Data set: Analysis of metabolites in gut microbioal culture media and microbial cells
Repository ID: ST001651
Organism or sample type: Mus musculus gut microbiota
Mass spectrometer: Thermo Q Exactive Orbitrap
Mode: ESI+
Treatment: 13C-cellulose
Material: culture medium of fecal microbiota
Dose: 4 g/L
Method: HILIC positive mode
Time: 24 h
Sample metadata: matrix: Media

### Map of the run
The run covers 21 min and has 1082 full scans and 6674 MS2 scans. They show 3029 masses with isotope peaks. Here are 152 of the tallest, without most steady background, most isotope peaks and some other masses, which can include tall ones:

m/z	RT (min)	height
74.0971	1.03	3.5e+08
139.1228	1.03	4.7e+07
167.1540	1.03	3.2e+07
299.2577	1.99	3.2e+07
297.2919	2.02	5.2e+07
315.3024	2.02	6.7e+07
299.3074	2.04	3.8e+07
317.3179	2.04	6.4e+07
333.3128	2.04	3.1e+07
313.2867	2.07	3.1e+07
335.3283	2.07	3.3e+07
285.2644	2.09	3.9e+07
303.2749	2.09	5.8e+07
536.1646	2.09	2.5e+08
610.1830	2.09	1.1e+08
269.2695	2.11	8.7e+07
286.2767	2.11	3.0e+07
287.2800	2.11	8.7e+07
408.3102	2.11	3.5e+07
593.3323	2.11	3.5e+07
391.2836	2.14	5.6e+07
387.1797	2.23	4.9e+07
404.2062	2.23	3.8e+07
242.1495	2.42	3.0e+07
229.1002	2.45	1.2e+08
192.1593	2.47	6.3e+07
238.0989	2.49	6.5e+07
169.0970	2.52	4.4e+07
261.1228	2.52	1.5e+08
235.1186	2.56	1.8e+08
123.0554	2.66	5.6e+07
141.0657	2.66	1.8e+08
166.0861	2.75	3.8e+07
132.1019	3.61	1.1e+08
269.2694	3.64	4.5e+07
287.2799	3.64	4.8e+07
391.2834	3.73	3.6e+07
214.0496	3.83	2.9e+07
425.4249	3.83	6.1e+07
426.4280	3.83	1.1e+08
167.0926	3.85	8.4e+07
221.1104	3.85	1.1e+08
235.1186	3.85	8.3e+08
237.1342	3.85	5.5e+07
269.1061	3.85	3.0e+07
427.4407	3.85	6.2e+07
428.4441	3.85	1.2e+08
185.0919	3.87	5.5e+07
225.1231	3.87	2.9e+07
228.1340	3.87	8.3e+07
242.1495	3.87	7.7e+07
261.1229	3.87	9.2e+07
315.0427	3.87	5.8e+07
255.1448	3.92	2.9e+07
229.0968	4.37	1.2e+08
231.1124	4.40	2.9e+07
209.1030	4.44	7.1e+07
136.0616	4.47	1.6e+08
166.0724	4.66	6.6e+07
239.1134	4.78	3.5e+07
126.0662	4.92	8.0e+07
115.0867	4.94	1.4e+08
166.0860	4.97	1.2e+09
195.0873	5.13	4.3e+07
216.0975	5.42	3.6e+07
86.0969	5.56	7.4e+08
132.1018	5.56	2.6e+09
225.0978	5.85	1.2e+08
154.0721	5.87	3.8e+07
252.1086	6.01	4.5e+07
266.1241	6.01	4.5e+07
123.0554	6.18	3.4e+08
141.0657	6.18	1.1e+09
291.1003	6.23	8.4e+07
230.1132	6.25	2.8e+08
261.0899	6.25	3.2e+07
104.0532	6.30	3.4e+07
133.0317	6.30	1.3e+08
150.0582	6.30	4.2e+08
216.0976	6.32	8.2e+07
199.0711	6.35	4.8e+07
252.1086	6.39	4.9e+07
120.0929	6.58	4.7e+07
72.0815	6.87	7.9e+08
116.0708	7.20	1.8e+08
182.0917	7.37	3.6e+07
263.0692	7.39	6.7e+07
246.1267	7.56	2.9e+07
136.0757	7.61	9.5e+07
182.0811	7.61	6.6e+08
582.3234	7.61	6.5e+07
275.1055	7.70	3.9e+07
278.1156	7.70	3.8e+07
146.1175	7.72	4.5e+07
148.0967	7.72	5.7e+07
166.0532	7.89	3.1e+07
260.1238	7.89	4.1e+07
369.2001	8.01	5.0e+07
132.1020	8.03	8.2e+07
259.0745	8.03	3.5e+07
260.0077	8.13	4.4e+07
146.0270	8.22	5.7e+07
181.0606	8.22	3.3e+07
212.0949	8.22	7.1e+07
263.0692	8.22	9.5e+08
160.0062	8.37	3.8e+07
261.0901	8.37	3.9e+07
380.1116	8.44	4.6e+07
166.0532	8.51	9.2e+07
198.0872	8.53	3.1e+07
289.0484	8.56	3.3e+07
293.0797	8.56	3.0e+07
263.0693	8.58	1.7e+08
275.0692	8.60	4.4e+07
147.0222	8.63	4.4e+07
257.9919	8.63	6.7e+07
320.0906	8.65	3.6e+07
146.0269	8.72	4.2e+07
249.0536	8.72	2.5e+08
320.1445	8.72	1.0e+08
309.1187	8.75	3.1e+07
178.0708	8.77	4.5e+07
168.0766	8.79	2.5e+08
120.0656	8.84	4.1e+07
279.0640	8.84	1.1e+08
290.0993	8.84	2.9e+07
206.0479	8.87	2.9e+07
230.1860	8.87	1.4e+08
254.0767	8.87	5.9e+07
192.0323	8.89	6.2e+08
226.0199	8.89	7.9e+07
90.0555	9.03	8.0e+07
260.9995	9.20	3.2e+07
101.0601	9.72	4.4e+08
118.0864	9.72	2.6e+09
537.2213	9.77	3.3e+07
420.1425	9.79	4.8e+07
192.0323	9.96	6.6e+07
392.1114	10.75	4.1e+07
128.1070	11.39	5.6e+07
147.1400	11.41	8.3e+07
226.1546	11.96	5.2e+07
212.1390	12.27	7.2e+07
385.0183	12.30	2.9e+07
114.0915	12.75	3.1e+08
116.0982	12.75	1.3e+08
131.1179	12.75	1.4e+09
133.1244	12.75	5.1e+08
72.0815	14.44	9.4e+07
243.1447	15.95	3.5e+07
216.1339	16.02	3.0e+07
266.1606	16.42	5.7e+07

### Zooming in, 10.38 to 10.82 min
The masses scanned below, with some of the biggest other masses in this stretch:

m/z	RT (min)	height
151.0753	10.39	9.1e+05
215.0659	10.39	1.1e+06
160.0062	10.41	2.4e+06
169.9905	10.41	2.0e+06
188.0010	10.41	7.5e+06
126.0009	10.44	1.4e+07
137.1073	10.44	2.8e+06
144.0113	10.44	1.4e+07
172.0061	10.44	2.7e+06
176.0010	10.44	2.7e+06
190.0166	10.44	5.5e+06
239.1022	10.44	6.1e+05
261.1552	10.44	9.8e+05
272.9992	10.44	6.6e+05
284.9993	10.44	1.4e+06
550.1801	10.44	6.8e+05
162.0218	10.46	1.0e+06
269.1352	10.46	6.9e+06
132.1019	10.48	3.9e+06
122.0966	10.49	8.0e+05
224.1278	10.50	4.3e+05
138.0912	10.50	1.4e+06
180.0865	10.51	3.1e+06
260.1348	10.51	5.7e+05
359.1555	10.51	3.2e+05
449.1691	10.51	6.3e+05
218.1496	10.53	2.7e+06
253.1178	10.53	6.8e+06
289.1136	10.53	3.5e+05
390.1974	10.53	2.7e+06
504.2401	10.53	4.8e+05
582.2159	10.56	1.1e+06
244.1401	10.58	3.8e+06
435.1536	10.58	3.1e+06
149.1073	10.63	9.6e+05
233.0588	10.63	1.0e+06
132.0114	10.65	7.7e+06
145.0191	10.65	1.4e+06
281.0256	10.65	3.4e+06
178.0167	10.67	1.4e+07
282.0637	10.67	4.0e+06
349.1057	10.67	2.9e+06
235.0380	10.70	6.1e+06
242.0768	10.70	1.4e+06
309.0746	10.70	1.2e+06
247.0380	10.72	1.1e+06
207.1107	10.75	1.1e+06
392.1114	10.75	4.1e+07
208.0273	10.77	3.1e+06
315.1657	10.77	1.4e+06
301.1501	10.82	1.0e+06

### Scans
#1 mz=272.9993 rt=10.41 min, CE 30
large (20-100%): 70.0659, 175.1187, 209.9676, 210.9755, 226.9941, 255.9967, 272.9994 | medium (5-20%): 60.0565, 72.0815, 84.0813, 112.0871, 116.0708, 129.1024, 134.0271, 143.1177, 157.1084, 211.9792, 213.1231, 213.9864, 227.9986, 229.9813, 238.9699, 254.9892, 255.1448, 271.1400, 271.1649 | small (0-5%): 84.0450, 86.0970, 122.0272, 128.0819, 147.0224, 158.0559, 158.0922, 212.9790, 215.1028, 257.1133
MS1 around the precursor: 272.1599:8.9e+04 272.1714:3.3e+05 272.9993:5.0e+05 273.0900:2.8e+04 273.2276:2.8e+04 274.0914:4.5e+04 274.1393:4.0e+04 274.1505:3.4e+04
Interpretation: Losses from the precursor: CH2O2 to 226.9941. By mass alone: 72.0815 C4H10N+, 70.0659 C4H8N+. Often a marker: 70.0659 (proline immonium); isomers are possible. Formula candidates: C9H9N2O4S2+ 0.27. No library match.

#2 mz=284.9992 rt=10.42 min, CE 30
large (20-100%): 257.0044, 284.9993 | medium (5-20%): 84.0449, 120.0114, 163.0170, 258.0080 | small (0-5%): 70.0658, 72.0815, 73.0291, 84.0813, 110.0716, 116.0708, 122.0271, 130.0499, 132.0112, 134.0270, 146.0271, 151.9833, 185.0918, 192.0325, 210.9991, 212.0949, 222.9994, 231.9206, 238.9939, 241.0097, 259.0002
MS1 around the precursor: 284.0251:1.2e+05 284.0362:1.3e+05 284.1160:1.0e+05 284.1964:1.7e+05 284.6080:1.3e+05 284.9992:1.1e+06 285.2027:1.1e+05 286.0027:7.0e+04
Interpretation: Losses from the precursor: CO to 257.0044. Formula candidates: C10H9N2O4S2+ 0.74. Top candidate: [M+H]+ of C10H8N2O4S2. Assuming C10H9N2O4S2+: fragments: 257.0044 C9H9N2O3S2+, 84.0449 C4H6NO+. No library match.

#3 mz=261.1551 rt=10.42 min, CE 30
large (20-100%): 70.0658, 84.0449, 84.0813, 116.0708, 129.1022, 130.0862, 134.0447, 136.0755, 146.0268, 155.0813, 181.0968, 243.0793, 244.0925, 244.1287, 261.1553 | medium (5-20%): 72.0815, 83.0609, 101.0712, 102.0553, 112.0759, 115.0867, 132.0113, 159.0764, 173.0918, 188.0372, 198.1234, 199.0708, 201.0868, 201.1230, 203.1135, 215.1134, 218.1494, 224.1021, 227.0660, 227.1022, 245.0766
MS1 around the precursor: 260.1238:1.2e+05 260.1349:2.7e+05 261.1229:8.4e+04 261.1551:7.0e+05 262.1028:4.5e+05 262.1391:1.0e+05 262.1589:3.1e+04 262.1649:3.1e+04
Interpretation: C10H21N4O4+; most likely C10H20N4O4 as [M+H]+. No structure assigned.
Peaks: 70.0658: C4H8N+ (loss of C6H13N3O4) | 72.0815: C4H10N+ (loss of C6H11N3O4) | 83.0609: C4H7N2+ (loss of C6H14N2O4) | 84.0449: C4H6NO+ (loss of C6H15N3O3) | 84.0813: C5H10N+ (loss of C5H11N3O4) | 101.0712: C4H9N2O+ (loss of C6H12N2O3) | 102.0553: C4H8NO2+ (loss of C6H13N3O2) | 112.0759: C6H10NO+ (loss of C4H11N3O3) | 115.0867: C5H11N2O+ (loss of C5H10N2O3) | 116.0708: C5H10NO2+ (loss of C5H11N3O2) | 129.1022: C6H13N2O+ (loss of C4H8N2O3) | 130.0862: C6H12NO2+ (loss of C4H9N3O2) | 134.0447: C4H8NO4+ (loss of C6H13N3) | 136.0755: C8H10NO+ | 155.0813: C7H11N2O2+ (loss of C3H10N2O2) | 159.0764: C6H11N2O3+ (loss of C4H10N2O) | 173.0918: C7H13N2O3+ (loss of C3H8N2O) | 181.0968: C9H13N2O2+ | 198.1234: C9H16N3O2+ (loss of CH5NO2) | 201.0868: C8H13N2O4+ (loss of C2H8N2) | 201.1230: C9H17N2O3+ (loss of CH4N2O) | 203.1135: C7H15N4O3+ (loss of C3H6O) | 215.1134: C8H15N4O3+ (loss of C2H6O) | 218.1494: C9H20N3O3+ (loss of HNCO) | 244.1287: C10H18N3O4+ (loss of NH3) | 261.1553: C10H21N4O4+ precursor

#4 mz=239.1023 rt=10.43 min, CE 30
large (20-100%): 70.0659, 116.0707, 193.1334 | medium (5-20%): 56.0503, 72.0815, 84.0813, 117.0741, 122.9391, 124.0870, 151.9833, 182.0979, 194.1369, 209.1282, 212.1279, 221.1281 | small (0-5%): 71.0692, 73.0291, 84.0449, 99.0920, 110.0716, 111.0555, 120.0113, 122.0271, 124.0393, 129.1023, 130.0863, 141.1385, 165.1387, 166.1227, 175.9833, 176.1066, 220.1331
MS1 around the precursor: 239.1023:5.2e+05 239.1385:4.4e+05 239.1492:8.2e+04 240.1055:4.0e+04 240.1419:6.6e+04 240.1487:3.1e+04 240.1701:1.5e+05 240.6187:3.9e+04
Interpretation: By mass alone: 116.0707 C5H10NO2+, 84.0813 C5H10N+, 72.0815 C4H10N+, 70.0659 C4H8N+, 56.0503 C3H6N+. Often a marker: 84.0813 (lysine or pipecolate immonium), 70.0659 (proline immonium); isomers are possible. Formula: undetermined. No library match. The spectrum may be mixed.

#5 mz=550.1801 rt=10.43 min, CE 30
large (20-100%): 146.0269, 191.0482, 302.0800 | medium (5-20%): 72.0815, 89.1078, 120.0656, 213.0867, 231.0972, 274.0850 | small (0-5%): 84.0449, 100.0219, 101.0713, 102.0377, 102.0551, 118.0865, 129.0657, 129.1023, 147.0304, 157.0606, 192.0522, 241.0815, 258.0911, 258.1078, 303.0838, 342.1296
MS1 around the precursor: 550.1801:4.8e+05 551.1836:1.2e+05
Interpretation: By mass alone: 120.0656 C4H10NO3+, 89.1078 C4H13N2+, 72.0815 C4H10N+. Formula: undetermined. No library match.

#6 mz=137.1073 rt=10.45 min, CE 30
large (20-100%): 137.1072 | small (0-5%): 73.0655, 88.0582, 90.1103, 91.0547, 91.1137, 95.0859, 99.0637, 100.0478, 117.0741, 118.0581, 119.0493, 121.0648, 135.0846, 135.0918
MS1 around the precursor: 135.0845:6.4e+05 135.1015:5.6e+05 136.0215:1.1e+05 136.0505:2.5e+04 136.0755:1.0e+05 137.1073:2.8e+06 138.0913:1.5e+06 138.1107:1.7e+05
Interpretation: By mass alone: 135.0918 C8H11N2+, 95.0859 C7H11+, 91.0547 C7H7+. Often a marker: 91.0547 (benzyl or tropylium); isomers are possible. Formula: undetermined. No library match.

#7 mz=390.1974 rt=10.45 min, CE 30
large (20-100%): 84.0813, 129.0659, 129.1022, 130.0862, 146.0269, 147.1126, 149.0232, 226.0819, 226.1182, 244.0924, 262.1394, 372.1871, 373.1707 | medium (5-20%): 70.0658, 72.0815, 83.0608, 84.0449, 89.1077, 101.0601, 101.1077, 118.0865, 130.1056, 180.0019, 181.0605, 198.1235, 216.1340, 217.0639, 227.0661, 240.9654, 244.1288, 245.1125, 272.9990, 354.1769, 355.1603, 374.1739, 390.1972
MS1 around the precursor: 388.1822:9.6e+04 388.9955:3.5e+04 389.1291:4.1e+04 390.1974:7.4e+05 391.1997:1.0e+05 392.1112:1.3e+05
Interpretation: Tentatively Gln-Asp-Lys, NCCCCC(NC(=O)C(CC(=O)O)NC(=O)C(N)CCC(N)=O)C(=O)O or a related isomer (C15H27N5O7, [M+H]+).
Structure candidates for C15H27N5O7 [M+H]+, most likely first: Gln-Asp-Lys, NCCCCC(NC(=O)C(CC(=O)O)NC(=O)C(N)CCC(N)=O)C(=O)O 26% | not listed 74%
Peaks: 70.0658: C4H8N+ | 72.0815: C4H10N+ | 83.0608: C4H7N2+ | 84.0449: C4H6NO+ | 84.0813: C5H10N+ | 89.1077: C4H13N2+ | 101.0601: C5H9O2+ | 101.1077: C5H13N2+ | 118.0865: C5H12NO2+ | 129.0659: C5H9N2O2+ | 129.1022: C6H13N2O+ | 130.0862: C6H12NO2+ | 147.1126: C6H15N2O2+ | 149.0232: C8H5O3+ | 181.0605: C8H9N2O3+ | 198.1235: C9H16N3O2+ (loss of C6H12N2O5) | 216.1340: C9H18N3O3+ (loss of C6H10N2O4) | 226.0819: C9H12N3O4+ (loss of C6H16N2O3) | 226.1182: C10H16N3O3+ (loss of C5H12N2O4) | 227.0661: C9H11N2O5+ (loss of C6H17N3O2) | 244.0924: C9H14N3O5+ (loss of C6H14N2O2) | 244.1288: C10H18N3O4+ (loss of C5H10N2O3) | 262.1394: C10H20N3O5+ (loss of C5H8N2O2) | 354.1769: C15H24N5O5+ (loss of 2 H2O) | 355.1603: C15H23N4O6+ (loss of H2O + NH3) | 372.1871: C15H26N5O6+ (loss of H2O) | 373.1707: C15H25N4O7+ (loss of NH3) | 390.1972: C15H28N5O7+ precursor

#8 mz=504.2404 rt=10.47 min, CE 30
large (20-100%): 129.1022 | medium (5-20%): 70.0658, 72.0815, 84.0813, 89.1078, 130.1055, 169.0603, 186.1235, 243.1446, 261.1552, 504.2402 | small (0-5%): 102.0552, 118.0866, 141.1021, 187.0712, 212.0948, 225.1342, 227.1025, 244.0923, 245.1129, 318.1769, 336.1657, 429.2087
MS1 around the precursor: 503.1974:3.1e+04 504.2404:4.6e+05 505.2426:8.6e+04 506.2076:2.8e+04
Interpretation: By mass alone: 169.0603 C7H9N2O3+, 89.1078 C4H13N2+, 84.0813 C5H10N+, 72.0815 C4H10N+, 70.0658 C4H8N+. Formula candidates: C19H34N7O9+ 0.09. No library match.

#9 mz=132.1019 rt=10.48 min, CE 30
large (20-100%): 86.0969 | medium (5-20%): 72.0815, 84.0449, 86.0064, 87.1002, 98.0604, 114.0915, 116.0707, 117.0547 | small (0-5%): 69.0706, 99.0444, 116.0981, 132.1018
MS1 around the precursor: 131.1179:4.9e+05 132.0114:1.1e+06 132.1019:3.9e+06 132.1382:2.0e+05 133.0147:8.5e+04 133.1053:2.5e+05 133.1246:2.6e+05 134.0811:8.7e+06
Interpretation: Tentatively Leucine, CC(C)CC(N)C(=O)O or a related isomer (C6H13NO2, [M+H]+). Likely class: Carboxylic acids and derivatives.
Structure candidates for C6H13NO2 [M+H]+, most likely first: Leucine, CC(C)CC(N)C(=O)O 13% | Isoleucine, CCC(C)C(N)C(=O)O 9% | not listed 78%
Peaks: 72.0815: C4H10N+ (loss of C2H4O2) | 84.0449: C4H6NO+ | 86.0969: C5H12N+ (loss of CH2O2) | 98.0604: C5H8NO+ | 114.0915: C6H12NO+ (loss of H2O) | 116.0707: C5H10NO2+ (loss of CH4) | 132.1018: C6H14NO2+ precursor

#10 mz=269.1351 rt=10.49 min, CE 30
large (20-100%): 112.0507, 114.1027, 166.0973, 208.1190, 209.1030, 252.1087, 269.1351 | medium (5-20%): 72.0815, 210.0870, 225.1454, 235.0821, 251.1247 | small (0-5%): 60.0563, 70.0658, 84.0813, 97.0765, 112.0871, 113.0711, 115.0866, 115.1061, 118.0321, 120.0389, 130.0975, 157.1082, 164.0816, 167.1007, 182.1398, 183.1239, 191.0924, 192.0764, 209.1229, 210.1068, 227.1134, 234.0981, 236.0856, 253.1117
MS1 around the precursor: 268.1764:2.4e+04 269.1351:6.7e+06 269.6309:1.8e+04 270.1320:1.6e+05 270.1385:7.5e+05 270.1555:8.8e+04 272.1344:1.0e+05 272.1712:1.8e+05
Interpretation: C10H17N6O3+; most likely C10H16N6O3 as [M+H]+. No structure assigned.
Peaks: 70.0658: C4H8N+ (loss of C6H9N5O3) | 72.0815: C4H10N+ (loss of C6H7N5O3) | 84.0813: C5H10N+ (loss of C5H7N5O3) | 112.0507: C4H6N3O+ (loss of C6H11N3O2) | 113.0711: C5H9N2O+ (loss of C5H8N4O2) | 114.1027: C5H12N3+ (loss of C5H5N3O3) | 115.0866: C5H11N2O+ (loss of C5H6N4O2) | 130.0975: C5H12N3O+ (loss of C5H5N3O2) | 157.1082: C6H13N4O+ (loss of C4H4N2O2) | 164.0816: C8H10N3O+ (loss of C2H7N3O2) | 166.0973: C8H12N3O+ (loss of C2H5N3O2) | 182.1398: C8H16N5+ (loss of C2HNO3) | 183.1239: C8H15N4O+ (loss of C2H2N2O2) | 192.0764: C9H10N3O2+ (loss of CH7N3O) | 208.1190: C9H14N5O+ (loss of CH3NO2) | 209.1030: C9H13N4O2+ (loss of CH4N2O) | 210.0870: C9H12N3O3+ (loss of CH5N3) | 225.1454: C9H17N6O+ (loss of CO2) | 227.1134: C9H15N4O3+ (loss of CH2N2) | 234.0981: C10H12N5O2+ (loss of H2O + NH3) | 251.1247: C10H15N6O2+ (loss of H2O) | 252.1087: C10H14N5O3+ (loss of NH3) | 269.1351: C10H17N6O3+ precursor

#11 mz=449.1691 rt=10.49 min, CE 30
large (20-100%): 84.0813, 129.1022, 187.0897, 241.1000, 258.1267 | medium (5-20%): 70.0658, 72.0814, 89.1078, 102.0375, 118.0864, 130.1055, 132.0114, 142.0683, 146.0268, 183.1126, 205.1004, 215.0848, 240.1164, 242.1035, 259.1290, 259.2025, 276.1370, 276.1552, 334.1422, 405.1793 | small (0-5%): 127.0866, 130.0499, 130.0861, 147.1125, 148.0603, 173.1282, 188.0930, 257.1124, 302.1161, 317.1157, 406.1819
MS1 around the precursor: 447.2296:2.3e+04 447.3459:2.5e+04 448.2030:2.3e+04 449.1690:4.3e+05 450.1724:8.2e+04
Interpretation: Losses from the precursor: CO2 to 405.1793. Formula candidates: C23H27F2N2O3S+ 0.55. Top candidate: [M+H]+ of C23H26F2N2O3S. Assuming C23H27F2N2O3S+: peaks explained: 405.1793 C22H27F2N2OS+, 258.1267 C19H16N+, 183.1126 C9H15N2O2+, 146.0268 C5H8NO2S+, 132.0114 C4H6NO2S+, 129.1022 C6H13N2O+, 127.0866 C6H11N2O+, 118.0864 C5H12NO2+, 102.0375 C4H8NS+, 89.1078 C4H13N2+, 84.0813 C5H10N+, 72.0814 C4H10N+, 70.0658 C4H8N+. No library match.

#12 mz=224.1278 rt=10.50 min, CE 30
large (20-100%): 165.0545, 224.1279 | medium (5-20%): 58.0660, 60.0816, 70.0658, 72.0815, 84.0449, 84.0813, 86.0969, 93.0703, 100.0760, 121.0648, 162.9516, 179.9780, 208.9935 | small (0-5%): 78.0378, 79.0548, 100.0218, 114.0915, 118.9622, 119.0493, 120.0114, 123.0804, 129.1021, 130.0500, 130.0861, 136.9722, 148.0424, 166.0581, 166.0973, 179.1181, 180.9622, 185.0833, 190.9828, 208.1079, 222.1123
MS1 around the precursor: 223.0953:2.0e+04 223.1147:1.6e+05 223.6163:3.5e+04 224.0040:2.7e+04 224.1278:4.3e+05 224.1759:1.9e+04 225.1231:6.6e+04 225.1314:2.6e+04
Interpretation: Ion formula probably C12H18NO3+.
Peaks: 58.0660: C3H8N+ (loss of C9H10O3) | 60.0816: C3H10N+ (loss of C9H8O3) | 70.0658: C4H8N+ (loss of C8H10O3) | 72.0815: C4H10N+ (loss of C8H8O3) | 79.0548: C6H7+ (loss of C6H11NO3) | 84.0449: C4H6NO+ (loss of C8H12O2) | 84.0813: C5H10N+ (loss of C7H8O3) | 86.0969: C5H12N+ (loss of C7H6O3) | 93.0703: C7H9+ (loss of C5H9NO3) | 100.0760: C5H10NO+ (loss of C7H8O2) | 114.0915: C6H12NO+ (loss of C6H6O2) | 119.0493: C8H7O+ (loss of C4H11NO2) | 121.0648: C8H9O+ (loss of C4H9NO2) | 123.0804: C8H11O+ (loss of C4H7NO2) | 130.0500: C5H8NO3+ (loss of C7H10) | 130.0861: C6H12NO2+ (loss of C6H6O) | 165.0545: C9H9O3+ (loss of C3H9N) | 224.1279: C12H18NO3+ precursor

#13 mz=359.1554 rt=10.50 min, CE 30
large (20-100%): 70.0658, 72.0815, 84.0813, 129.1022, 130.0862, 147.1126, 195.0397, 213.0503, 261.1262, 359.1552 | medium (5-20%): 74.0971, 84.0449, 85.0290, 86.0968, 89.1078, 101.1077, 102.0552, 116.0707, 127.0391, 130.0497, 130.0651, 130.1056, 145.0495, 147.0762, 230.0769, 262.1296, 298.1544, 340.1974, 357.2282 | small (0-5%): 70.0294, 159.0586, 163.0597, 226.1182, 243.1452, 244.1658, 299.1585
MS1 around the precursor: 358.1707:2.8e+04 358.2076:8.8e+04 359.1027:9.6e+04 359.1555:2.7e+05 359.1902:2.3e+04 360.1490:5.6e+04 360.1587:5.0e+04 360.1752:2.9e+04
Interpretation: By mass alone: 147.1126 C6H15N2O2+, 147.0762 C5H11N2O3+, 130.0651 C9H8N+, 130.0497 C5H8NO3+, 116.0707 C5H10NO2+, 102.0552 C4H8NO2+, 101.1077 C5H13N2+, 89.1078 C4H13N2+, 86.0968 C5H12N+, 85.0290 C4H5O2+, 84.0813 C5H10N+, 84.0449 C4H6NO+, 74.0971 C4H12N+, 72.0815 C4H10N+, 70.0658 C4H8N+. Often a marker: 84.0813 (lysine or pipecolate immonium), 70.0658 (proline immonium); isomers are possible. Formula: undetermined. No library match.

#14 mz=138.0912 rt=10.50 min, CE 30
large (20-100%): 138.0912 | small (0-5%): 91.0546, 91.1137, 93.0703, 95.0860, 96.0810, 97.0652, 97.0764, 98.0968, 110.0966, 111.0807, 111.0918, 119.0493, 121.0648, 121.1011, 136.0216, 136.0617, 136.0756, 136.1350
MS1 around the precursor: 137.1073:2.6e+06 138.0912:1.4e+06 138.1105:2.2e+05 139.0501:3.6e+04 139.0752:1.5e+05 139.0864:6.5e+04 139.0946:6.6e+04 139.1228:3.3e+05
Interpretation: Composition C8H12NO+; not identified further.

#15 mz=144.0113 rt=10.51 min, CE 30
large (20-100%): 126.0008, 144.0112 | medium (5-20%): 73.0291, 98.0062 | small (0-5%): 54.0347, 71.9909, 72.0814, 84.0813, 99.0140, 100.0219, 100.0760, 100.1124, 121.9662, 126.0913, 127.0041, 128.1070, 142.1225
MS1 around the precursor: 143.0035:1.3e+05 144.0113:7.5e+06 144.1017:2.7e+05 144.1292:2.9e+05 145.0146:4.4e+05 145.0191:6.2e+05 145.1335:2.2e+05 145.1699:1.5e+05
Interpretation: Ion formula probably C5H6NO2S+.
Peaks: 54.0347: C3H4N+ (loss of C2H2O2S) | 71.9909: C2H2NS+ (loss of C3H4O2) | 73.0291: C3H5O2+ (loss of C2HNS) | 98.0062: C4H4NS+ (loss of CH2O2) | 100.0219: C4H6NS+ (loss of CO2) | 126.0008: C5H4NOS+ (loss of H2O) | 144.0112: C5H6NO2S+ precursor

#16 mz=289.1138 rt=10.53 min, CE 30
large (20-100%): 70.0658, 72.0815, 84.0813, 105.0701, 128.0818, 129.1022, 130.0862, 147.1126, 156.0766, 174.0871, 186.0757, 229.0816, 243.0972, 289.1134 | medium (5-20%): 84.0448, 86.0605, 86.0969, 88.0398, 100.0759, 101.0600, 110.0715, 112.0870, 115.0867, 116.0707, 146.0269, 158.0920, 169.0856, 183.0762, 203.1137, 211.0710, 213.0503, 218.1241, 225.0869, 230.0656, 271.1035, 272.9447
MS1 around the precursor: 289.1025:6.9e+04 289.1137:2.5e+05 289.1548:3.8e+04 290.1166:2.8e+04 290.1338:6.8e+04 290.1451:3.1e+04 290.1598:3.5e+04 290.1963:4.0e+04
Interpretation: Losses from the precursor: H2O to 271.1035, C3H2O3 to 203.1137. By mass alone: 174.0871 C6H12N3O3+, 158.0920 C6H12N3O2+, 156.0766 C6H10N3O2+, 147.1126 C6H15N2O2+, 128.0818 C5H10N3O+, 116.0707 C5H10NO2+, 115.0867 C5H11N2O+, 88.0398 C3H6NO2+, 86.0969 C5H12N+, 86.0605 C4H8NO+, 84.0813 C5H10N+, 84.0448 C4H6NO+, 72.0815 C4H10N+, 70.0658 C4H8N+. Often a marker: 84.0813 (lysine or pipecolate immonium), 70.0658 (proline immonium); isomers are possible. Formula: undetermined. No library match.

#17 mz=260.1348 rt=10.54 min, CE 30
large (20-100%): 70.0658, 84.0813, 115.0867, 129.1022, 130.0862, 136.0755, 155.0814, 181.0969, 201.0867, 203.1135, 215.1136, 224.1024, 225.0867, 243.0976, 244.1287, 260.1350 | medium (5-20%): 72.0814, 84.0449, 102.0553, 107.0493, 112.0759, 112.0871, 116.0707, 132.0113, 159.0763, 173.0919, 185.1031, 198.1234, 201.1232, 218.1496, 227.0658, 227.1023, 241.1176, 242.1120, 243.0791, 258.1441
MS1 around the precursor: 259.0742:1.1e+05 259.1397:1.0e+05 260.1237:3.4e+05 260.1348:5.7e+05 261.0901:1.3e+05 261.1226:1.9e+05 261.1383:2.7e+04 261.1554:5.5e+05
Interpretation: Losses from the precursor: CH3NO to 215.1136, C2H5NO2 to 185.1031. By mass alone: 173.0919 C7H13N2O3+, 159.0763 C6H11N2O3+, 115.0867 C5H11N2O+. Formula candidates: C9H18N5O4+ 0.29. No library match.

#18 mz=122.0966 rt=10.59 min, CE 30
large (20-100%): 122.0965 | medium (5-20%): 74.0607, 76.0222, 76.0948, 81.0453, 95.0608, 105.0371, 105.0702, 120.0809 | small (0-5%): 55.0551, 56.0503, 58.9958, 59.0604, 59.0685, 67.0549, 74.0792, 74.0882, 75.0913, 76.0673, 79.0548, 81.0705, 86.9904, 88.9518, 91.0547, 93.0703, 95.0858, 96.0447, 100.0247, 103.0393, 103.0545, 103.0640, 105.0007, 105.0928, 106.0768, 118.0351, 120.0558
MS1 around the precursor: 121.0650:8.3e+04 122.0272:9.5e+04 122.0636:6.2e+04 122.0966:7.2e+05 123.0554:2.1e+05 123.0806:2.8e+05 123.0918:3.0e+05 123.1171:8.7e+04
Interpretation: Ion formula probably C8H12N+. Another ion of the same compound would help confirm this.

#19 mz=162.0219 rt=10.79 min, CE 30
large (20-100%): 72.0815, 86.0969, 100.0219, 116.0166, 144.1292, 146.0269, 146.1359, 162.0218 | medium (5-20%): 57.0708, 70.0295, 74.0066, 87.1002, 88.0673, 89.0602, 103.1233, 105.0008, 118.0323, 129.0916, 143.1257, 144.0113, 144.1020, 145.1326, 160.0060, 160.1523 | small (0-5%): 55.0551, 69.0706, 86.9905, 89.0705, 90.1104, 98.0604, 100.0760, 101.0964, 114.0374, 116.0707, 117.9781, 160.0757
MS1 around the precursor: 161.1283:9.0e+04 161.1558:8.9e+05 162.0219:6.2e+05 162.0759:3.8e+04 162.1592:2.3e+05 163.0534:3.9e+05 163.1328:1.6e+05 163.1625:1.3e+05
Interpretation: Ion formula probably C5H8NO3S+. The call may need more than this one scan.

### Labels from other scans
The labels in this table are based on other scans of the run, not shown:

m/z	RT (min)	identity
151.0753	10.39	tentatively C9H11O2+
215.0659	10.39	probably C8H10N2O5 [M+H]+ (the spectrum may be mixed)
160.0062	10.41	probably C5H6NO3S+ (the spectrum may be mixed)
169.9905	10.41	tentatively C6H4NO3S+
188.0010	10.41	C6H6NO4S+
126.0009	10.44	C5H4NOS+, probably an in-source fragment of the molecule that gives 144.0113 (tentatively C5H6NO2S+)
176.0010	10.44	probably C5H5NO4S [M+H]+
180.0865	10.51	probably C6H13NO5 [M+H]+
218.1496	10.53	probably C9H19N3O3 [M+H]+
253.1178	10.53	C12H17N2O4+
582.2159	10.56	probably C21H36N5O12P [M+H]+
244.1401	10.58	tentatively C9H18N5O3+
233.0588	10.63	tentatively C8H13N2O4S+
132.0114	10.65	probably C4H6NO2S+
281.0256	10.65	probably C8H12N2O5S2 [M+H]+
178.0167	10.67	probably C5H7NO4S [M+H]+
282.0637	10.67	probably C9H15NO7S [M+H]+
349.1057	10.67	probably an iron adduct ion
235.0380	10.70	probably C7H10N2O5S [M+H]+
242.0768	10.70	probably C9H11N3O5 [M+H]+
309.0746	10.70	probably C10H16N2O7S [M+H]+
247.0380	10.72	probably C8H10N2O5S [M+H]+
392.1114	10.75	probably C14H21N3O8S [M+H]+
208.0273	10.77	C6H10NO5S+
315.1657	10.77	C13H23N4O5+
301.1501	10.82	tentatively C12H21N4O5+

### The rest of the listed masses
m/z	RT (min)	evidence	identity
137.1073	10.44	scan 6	not assigned
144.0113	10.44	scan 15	tentatively C5H6NO2S+
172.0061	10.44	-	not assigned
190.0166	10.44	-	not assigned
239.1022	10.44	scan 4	not assigned
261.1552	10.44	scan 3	probably C10H20N4O4 [M+H]+
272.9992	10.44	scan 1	not assigned
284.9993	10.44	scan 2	not assigned
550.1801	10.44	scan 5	not assigned
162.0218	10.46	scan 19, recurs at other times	tentatively C5H8NO3S+ (perhaps background, or a peak's tail)
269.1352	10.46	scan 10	probably C10H16N6O3 [M+H]+
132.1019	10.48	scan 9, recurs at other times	tentatively Leucine or an isomer, C6H13NO2 [M+H]+ (perhaps background, or a peak's tail)
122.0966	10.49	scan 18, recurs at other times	tentatively C8H12N+ (perhaps background, or a peak's tail)
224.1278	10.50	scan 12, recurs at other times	tentatively C12H18NO3+ (perhaps background, or a peak's tail)
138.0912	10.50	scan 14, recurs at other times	probably C8H12NO+ (perhaps background, or a peak's tail)
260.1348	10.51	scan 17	not assigned
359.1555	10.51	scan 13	not assigned
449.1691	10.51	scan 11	not assigned
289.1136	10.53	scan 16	not assigned
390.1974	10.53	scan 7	tentatively Gln-Asp-Lys or an isomer, C15H27N5O7 [M+H]+
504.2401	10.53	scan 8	not assigned
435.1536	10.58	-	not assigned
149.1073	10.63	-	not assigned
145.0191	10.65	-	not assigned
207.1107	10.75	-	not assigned